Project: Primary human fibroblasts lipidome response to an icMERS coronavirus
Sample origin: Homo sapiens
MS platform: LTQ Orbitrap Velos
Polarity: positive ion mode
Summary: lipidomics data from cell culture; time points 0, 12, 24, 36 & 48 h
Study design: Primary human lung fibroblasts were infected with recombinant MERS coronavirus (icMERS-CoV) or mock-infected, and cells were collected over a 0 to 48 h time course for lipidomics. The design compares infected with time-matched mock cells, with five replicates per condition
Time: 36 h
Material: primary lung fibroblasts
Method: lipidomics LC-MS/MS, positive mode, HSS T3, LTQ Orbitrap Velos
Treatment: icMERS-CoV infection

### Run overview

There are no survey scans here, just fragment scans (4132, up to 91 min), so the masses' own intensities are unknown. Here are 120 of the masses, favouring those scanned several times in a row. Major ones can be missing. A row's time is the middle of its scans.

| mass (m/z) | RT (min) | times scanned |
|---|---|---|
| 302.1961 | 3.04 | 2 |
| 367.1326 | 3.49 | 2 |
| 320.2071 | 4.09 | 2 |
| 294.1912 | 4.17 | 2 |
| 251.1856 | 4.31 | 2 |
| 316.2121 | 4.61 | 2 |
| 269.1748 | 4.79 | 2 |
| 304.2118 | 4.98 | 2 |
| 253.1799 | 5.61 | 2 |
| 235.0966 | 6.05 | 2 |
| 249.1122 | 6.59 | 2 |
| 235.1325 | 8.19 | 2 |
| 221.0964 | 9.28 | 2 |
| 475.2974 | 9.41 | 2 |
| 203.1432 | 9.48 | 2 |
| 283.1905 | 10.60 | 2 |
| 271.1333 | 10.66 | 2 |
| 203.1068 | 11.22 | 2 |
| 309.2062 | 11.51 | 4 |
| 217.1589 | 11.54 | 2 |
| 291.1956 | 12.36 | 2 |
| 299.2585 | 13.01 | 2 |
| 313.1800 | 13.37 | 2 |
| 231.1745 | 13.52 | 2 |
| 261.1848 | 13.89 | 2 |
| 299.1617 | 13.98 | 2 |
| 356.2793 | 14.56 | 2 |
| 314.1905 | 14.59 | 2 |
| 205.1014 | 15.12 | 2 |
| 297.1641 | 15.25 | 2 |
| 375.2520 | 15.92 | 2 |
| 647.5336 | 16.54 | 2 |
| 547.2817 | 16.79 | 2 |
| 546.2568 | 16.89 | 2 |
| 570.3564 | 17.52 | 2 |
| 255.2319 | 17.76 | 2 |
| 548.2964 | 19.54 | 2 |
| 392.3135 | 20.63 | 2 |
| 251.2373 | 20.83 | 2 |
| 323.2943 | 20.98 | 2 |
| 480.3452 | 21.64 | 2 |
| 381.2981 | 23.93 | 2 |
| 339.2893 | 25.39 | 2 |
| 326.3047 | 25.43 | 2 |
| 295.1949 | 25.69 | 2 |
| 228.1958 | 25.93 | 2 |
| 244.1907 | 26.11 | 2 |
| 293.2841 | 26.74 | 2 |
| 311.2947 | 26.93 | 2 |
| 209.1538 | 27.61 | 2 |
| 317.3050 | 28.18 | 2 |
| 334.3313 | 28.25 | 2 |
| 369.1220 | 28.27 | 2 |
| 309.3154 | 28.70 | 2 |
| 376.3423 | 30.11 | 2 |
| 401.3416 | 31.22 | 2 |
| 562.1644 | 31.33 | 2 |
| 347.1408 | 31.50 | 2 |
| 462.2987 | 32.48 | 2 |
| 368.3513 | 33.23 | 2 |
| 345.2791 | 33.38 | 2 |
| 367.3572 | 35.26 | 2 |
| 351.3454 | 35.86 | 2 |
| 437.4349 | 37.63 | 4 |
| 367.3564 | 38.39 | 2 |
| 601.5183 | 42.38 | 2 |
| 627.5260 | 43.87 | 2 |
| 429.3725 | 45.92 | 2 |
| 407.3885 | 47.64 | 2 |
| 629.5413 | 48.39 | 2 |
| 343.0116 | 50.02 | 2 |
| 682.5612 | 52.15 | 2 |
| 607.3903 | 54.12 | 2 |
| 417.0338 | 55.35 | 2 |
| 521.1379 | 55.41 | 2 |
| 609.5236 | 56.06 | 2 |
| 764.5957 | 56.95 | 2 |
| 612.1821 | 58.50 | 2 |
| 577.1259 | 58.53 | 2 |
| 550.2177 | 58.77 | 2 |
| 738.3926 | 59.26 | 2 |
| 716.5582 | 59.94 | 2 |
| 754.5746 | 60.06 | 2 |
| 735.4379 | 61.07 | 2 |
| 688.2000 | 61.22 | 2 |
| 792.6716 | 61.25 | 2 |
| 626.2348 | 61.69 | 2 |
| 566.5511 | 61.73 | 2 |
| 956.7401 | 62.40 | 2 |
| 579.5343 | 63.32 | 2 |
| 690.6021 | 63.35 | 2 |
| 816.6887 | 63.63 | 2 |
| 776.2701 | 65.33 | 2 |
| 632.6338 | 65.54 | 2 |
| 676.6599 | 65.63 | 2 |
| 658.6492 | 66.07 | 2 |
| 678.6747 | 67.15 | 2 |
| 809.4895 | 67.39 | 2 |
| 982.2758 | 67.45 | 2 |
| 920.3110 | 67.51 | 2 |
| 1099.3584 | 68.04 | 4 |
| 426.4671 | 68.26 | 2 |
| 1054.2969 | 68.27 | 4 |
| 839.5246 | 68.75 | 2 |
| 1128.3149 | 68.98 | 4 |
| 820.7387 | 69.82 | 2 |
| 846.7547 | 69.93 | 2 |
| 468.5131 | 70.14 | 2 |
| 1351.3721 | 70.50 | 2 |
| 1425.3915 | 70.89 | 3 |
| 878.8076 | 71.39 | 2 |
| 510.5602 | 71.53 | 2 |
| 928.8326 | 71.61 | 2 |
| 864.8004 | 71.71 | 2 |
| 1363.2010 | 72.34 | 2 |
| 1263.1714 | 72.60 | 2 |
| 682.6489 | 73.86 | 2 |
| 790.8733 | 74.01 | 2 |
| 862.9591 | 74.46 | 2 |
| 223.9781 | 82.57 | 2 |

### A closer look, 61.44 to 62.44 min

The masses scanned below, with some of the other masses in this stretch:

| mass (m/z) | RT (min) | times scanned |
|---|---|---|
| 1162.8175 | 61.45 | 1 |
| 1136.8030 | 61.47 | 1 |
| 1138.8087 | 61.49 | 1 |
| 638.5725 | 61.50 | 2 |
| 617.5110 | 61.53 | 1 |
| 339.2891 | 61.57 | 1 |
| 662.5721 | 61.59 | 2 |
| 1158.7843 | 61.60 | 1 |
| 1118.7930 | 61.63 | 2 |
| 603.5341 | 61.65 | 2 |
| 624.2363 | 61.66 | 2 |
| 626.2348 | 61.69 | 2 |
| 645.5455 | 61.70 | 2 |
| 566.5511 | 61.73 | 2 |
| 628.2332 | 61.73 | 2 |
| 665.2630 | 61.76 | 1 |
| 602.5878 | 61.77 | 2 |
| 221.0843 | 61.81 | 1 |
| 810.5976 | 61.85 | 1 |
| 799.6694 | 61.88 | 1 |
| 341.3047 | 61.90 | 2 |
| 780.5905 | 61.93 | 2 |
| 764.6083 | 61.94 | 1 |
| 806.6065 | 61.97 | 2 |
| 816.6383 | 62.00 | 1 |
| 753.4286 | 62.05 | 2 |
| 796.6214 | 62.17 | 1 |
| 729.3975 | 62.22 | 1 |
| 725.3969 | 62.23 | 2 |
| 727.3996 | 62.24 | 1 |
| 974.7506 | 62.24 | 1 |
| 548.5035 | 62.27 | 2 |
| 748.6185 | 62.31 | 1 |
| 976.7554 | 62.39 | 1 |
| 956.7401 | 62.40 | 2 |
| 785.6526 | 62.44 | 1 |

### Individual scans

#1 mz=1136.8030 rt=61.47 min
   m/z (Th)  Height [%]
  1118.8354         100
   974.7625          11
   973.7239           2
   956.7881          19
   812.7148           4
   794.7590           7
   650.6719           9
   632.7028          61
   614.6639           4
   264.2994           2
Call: Best ion formula, uncertain: C60H114NO18+. This ion alone may not settle the call. Some main peaks are unassigned, so the spectrum may be mixed.

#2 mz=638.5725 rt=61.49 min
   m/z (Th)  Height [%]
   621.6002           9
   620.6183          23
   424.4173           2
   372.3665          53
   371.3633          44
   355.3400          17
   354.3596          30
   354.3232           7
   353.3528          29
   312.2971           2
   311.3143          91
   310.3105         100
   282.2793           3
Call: Best ion formula, uncertain: C39H76NO5+.

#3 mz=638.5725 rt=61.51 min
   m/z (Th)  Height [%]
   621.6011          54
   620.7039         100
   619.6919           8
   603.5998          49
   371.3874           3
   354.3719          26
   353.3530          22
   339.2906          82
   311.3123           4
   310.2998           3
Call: The ion is C39H76NO5+. Some main peaks are unassigned, so the spectrum may be mixed.

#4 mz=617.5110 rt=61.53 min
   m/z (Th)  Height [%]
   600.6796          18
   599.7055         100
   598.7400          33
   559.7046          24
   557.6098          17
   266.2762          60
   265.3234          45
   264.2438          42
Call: The ion is C37H70NaO5+. A better scan would help confirm this.

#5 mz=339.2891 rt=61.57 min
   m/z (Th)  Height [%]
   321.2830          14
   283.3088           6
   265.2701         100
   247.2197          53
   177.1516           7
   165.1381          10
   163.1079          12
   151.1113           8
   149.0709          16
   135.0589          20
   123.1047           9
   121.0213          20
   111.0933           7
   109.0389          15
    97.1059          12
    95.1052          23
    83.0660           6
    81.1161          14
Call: The ion is C21H39O3+. A better scan would help confirm this. Some main peaks are unassigned, so the spectrum may be mixed.

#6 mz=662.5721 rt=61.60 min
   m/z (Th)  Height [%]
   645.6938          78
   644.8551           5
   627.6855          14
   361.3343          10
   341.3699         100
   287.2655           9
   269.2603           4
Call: Best ion formula, uncertain: C41H76NO5+. A better scan would help confirm this. Some main peaks are unassigned, so the spectrum may be mixed.

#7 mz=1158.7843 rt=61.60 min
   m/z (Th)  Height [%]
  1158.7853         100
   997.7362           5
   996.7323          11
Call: [M+Na]+ of C60H113NO18; a weak lead is CCCCCCCCCCCCCC=CC(O)C(COC1OC(CO)C(O)C(OC2OC(CO)C(O)C(O)C2O)C1OC1OC(CO)C(O)C(O)C1O)NC(=O)CCCCCCCCCCCCCCCCCCCCCCC or something close to it. (p = 0.52). Likely class: Sphingolipids.
Peaks: 996.7323 C54H103NNaO13+; 1158.7853 C60H113NNaO18+ (precursor)
Possible structures for C60H113NO18 [M+Na]+ (probability): CCCCCCCCCCCCCC=CC(O)C(COC1OC(CO)C(O)C(OC2OC(CO)C(O)C(O)C2O)C1OC1OC(CO)C(O)C(O)C1O)NC(=O)CCCCCCCCCCCCCCCCCCCCCCC (0.33); CCCCCCCCCCCCCC=CC(O)C(COC1OC(COC2OC(CO)C(OC3OC(CO)C(O)C(O)C3O)C(O)C2O)C(O)C(O)C1O)NC(=O)CCCCCCCCCCCCCCCCCCCCCCC (0.09); CCCCCCCCCCCCCC=CC(O)C(COC1OC(CO)C(OC2OC(CO)C(OC3OC(CO)C(O)C(O)C3O)C(O)C2O)C(O)C1O)NC(=O)CCCCCCCCCCCCCCCCCCCCCCC (0.07); iGb3Cer d18:1/24:0, CCCCCCCCCCCCCC=CC(O)C(COC1OC(CO)C(OC2OC(CO)C(O)C(OC3OC(CO)C(O)C(O)C3O)C2O)C(O)C1O)NC(=O)CCCCCCCCCCCCCCCCCCCCCCC (0.05); something else (0.46)

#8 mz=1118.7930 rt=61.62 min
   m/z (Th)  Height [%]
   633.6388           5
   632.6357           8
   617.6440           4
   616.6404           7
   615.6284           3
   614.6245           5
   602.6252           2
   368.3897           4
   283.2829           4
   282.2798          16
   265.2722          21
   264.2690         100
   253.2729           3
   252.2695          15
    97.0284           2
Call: [M+H-H2O]+ of C60H113NO18; a weak lead is CCCCCCCCCCCCCC=CC(O)C(COC1OC(CO)C(OC2OC(CO)C(OC3OC(CO)C(O)C(O)C3O)C(O)C2O)C(O)C1O)NC(=O)CCCCCCCCCCCCCCCCCCCCCCC or something close to it. (p = 0.53). Likely class: Sphingolipids.
Peaks: 252.2695 C17H34N+; 264.2690 C18H34N+; 282.2798 C18H36NO+; 616.6404 C42H82NO+; 632.6357 C42H82NO2+
Possible structures for C60H113NO18 [M+H-H2O]+ (probability): CCCCCCCCCCCCCC=CC(O)C(COC1OC(CO)C(OC2OC(CO)C(OC3OC(CO)C(O)C(O)C3O)C(O)C2O)C(O)C1O)NC(=O)CCCCCCCCCCCCCCCCCCCCCCC (0.25); CCCCCCCCCCCCCC=CC(O)C(COC1OC(CO)C(O)C(OC2OC(CO)C(O)C(O)C2O)C1OC1OC(CO)C(O)C(O)C1O)NC(=O)CCCCCCCCCCCCCCCCCCCCCCC (0.07); CCCCCCCCCCCCCC=CC(O)C(COC1OC(COC2OC(CO)C(OC3OC(CO)C(O)C(O)C3O)C(O)C2O)C(O)C(O)C1O)NC(=O)CCCCCCCCCCCCCCCCCCCCCCC (0.06); iGb3Cer d18:1/24:0, CCCCCCCCCCCCCC=CC(O)C(COC1OC(CO)C(OC2OC(CO)C(O)C(OC3OC(CO)C(O)C(O)C3O)C2O)C(O)C1O)NC(=O)CCCCCCCCCCCCCCCCCCCCCCC (0.06); something else (0.56)

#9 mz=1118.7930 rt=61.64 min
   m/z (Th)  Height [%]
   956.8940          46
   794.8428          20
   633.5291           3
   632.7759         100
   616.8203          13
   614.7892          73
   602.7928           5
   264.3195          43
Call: The ion is C60H112NO17+. A better scan would help confirm this. Some main peaks are unassigned, so the spectrum may be mixed.

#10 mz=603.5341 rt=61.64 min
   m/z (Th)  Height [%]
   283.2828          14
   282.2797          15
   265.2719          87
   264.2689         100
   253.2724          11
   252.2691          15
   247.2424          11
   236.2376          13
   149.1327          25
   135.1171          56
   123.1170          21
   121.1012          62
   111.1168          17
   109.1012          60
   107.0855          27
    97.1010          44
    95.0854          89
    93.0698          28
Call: Best ion formula, uncertain: C39H71O4+. A better scan would help confirm this. (p = 0.75).
Peaks: 93.0698 C7H9+; 95.0854 C7H11+; 97.1010 C7H13+; 107.0855 C8H11+; 109.1012 C8H13+; 111.1168 C8H15+; 121.1012 C9H13+; 123.1170 C9H15+; 135.1171 C10H15+; 149.1327 C11H17+; 247.2424 C18H31+

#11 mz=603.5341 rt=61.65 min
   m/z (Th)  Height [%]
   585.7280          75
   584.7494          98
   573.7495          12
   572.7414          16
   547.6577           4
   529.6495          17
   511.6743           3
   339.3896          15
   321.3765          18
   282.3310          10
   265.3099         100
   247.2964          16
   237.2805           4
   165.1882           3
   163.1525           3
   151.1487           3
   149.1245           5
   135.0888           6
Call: Best ion formula, uncertain: C39H71O4+. Some main peaks are unassigned, so the spectrum may be mixed.

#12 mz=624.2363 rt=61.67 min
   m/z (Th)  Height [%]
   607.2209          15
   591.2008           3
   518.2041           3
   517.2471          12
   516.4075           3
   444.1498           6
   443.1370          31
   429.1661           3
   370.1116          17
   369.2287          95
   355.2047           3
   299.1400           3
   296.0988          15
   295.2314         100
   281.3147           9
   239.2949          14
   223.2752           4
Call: Likely siloxane background ion. A better scan would help confirm this. (p = 0.93)

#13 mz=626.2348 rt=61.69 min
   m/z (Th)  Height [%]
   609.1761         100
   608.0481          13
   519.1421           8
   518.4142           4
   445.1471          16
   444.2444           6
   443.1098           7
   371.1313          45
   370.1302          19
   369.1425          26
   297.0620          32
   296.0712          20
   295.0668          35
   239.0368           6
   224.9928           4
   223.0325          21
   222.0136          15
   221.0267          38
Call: Likely siloxane background ion. A better scan would help confirm this. (p = 0.93)

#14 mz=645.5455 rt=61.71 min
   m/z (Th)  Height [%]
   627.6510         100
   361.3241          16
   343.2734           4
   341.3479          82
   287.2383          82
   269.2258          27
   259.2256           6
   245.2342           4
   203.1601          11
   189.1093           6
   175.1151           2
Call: Best ion formula, uncertain: C41H73O5+. Some main peaks are unassigned, so the spectrum may be mixed.

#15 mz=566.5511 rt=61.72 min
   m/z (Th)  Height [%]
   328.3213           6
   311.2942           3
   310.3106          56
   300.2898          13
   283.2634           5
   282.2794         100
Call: C36H72NO3+; most likely C36H71NO3 as [M+H]+. No structure assigned. (p = 0.99). Likely class: Fatty Acyls.
Peaks: 282.2794 C18H36NO+; 283.2634 C18H35O2+; 300.2898 C18H38NO2+; 310.3106 C20H40NO+; 328.3213 C20H42NO2+
Possible structures for C36H71NO3 [M+H]+ (probability): N-hexadecanoyl-N-(2-hydroxyethyl)octadecanamide, CCCCCCCCCCCCCCCCCC(=O)N(CCO)C(=O)CCCCCCCCCCCCCCC (0.06); CCCCCCCCCCCCCCCCCC(=O)NCCOC(=O)CCCCCCCCCCCCCCC (in silico) (0.03); CCCCCCCCCCCCCCCCCC(=O)OCCNC(=O)CCCCCCCCCCCCCCC (in silico) (0.03); something else (0.88)

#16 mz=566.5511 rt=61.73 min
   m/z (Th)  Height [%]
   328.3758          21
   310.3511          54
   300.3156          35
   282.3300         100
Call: The ion is C36H72NO3+. A better scan would help confirm this.

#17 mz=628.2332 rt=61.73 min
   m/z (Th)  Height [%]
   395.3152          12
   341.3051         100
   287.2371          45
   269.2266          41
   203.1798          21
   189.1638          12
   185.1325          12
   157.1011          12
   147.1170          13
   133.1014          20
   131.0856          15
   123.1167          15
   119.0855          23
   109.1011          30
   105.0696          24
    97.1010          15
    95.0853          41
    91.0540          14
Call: Low-mass fragments fit 157.1011 C12H13+, 147.1170 C11H15+, 133.1014 C10H13+, 131.0856 C10H11+, 123.1167 C9H15+, 119.0855 C9H11+, 109.1011 C8H13+, 105.0696 C8H9+, 97.1010 C7H13+, 95.0853 C7H11+, 91.0540 C7H7+. No confident formula. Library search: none.

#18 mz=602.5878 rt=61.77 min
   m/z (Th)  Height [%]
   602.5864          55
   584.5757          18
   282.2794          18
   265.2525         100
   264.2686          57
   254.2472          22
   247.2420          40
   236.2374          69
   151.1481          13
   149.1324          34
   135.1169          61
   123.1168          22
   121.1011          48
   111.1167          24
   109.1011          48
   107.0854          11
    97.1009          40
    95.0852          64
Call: ceramide; Cer 40:2;O2; C40H77NO3; [M+H-H2O]+.
Peaks: 95.0852 C7H11+; 97.1009 C7H13+; 107.0854 C8H11+; 109.1011 C8H13+; 111.1167 C8H15+; 121.1011 C9H13+; 123.1168 C9H15+; 135.1169 C10H15+; 149.1324 C11H17+; 151.1481 C11H19+; 236.2374 C16H30N+; 247.2420 C18H31+; 254.2472 C16H32NO+; 264.2686 C18H34N+; 265.2525 C18H33O+; 282.2794 C18H36NO+; 584.5757 C40H74NO+; 602.5864 C40H76NO2+ (precursor)

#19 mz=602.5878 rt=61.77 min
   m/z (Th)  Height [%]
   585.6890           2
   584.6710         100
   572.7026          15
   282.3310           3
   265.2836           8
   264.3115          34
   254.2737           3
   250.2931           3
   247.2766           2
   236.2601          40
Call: The ion is C40H76NO2+. A better scan would help confirm this. Some main peaks are unassigned, so the spectrum may be mixed.

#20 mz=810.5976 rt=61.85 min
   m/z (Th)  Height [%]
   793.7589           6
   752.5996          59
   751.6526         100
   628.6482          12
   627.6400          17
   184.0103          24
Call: Best ion formula, uncertain: C46H85NO8P+. A better scan would help confirm this.

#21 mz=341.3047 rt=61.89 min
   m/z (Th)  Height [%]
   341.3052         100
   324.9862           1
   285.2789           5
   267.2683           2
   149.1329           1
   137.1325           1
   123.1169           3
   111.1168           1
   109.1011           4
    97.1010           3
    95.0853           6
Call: The ion is C21H41O3+. (p = 1.00). Likely class: Glycerolipids.
Peaks: 95.0853 C7H11+; 97.1010 C7H13+; 109.1011 C8H13+; 111.1168 C8H15+; 123.1169 C9H15+; 137.1325 C10H17+; 149.1329 C11H17+; 267.2683 C18H35O+; 285.2789 C18H37O2+; 341.3052 C21H41O3+ (precursor)

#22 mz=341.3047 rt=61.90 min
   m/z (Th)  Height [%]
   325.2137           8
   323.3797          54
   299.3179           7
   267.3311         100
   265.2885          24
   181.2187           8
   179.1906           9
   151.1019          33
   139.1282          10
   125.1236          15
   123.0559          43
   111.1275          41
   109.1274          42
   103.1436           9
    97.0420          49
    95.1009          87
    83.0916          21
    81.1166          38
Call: The ion is C21H41O3+. A better scan would help confirm this. Some main peaks are unassigned, so the spectrum may be mixed.

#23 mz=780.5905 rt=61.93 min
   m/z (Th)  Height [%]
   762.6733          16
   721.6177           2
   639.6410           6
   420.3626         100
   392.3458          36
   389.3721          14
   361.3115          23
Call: Best ion formula, uncertain: C45H83NO7P+. A better scan would help confirm this. (p = 0.70).
Peaks: 361.3115 C24H41O2+; 420.3626 C30H46N+

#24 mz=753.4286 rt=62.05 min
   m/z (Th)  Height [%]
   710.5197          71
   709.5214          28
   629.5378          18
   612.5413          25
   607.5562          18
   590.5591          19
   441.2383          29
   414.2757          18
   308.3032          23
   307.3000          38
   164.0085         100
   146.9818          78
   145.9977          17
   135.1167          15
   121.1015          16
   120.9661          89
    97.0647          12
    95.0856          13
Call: Low-mass fragments fit 135.1167 C10H15+, 121.1015 C9H13+, 97.0647 C6H9O+, 95.0856 C7H11+. No confident formula. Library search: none.

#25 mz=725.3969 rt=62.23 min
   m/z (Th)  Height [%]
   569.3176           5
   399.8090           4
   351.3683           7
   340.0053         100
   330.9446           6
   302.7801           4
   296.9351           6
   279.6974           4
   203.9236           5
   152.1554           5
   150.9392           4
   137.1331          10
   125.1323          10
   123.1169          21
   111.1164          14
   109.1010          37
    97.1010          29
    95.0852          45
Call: Low-mass fragments fit 137.1331 C10H17+, 125.1323 C9H17+, 123.1169 C9H15+, 111.1164 C8H15+, 109.1010 C8H13+, 97.1010 C7H13+, 95.0852 C7H11+. No confident formula. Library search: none.

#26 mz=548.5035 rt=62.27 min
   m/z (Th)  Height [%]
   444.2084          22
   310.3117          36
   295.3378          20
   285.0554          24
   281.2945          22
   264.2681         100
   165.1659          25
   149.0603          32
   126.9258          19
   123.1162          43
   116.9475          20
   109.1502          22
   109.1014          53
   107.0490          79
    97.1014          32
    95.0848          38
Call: Best ion formula, uncertain: C35H66NO3+. A better scan would help confirm this. (p = 0.71).
Peaks: 95.0848 C7H11+; 97.1014 C7H13+; 107.0490 C7H7O+; 109.1014 C8H13+; 123.1162 C9H15+; 149.0603 C9H9O2+; 264.2681 C18H34N+; 310.3117 C20H40NO+
Possible structures for C35H62O3 [M+NH4]+ (probability): Irganox 1076, CCCCCCCCCCCCCCCCCCOC(=O)CCc1cc(C(C)(C)C)c(O)c(C(C)(C)C)c1 (0.10); hexacosyl 3-(4-hydroxyphenyl)propanoate, CCCCCCCCCCCCCCCCCCCCCCCCCCOC(=O)CCc1ccc(O)cc1 (0.03); something else (0.87)

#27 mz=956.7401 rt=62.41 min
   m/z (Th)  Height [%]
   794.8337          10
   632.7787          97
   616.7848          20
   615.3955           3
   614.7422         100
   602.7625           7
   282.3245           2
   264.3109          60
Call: The ion is C54H102NO12+. A better scan would help confirm this.

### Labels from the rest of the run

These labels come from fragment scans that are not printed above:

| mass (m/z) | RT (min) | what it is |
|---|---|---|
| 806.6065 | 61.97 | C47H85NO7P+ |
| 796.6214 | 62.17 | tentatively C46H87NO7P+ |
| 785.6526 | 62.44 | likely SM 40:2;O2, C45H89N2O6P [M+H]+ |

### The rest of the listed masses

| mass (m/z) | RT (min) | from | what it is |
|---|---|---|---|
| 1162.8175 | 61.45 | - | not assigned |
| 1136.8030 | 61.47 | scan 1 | tentatively C60H114NO18+ (the spectrum may be mixed) |
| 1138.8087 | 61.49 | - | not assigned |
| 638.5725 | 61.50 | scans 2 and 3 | tentatively C39H76NO5+ |
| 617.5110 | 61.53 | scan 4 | probably C37H70NaO5+ |
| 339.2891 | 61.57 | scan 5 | probably C21H39O3+ (the spectrum may be mixed) |
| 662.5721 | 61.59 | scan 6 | tentatively C41H76NO5+ (the spectrum may be mixed) |
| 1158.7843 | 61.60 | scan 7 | tentatively CCCCCCCCCCCCCC=CC(O)C(COC1OC(CO)C(O)C(OC2OC(CO)C(O)C(O)C2O)C1OC1OC(CO)C(O)C(O)C1O)NC(=O)CCCCCCCCCCCCCCCCCCCCCCC or an isomer, C60H113NO18 [M+Na]+ |
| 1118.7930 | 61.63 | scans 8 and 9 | tentatively CCCCCCCCCCCCCC=CC(O)C(COC1OC(CO)C(OC2OC(CO)C(OC3OC(CO)C(O)C(O)C3O)C(O)C2O)C(O)C1O)NC(=O)CCCCCCCCCCCCCCCCCCCCCCC or an isomer, C60H113NO18 [M+H-H2O]+ |
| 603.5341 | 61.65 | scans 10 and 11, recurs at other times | tentatively C39H71O4+ (perhaps background, or a peak's tail) |
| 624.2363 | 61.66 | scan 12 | probably a siloxane background ion |
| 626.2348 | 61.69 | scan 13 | probably a siloxane background ion |
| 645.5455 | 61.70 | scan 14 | tentatively C41H73O5+ (the spectrum may be mixed) |
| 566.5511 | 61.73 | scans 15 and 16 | probably C36H71NO3 [M+H]+ |
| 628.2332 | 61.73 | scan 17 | not assigned |
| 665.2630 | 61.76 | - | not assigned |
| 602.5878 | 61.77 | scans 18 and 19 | Cer 40:2;O2, C40H77NO3 [M+H-H2O]+ |
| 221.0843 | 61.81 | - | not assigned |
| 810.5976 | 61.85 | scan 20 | tentatively C46H85NO8P+ |
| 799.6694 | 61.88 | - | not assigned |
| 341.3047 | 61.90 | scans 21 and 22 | C21H41O3+ |
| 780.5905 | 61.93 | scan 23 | tentatively C45H83NO7P+ |
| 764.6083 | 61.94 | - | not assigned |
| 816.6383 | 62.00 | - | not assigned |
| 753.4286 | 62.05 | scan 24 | not assigned |
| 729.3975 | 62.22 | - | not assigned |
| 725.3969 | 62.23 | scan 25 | not assigned |
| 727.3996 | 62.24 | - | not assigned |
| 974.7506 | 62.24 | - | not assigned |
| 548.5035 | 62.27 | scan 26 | tentatively C35H66NO3+ |
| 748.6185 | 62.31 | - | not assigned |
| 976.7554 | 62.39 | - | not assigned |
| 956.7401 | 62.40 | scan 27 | probably C54H102NO12+ |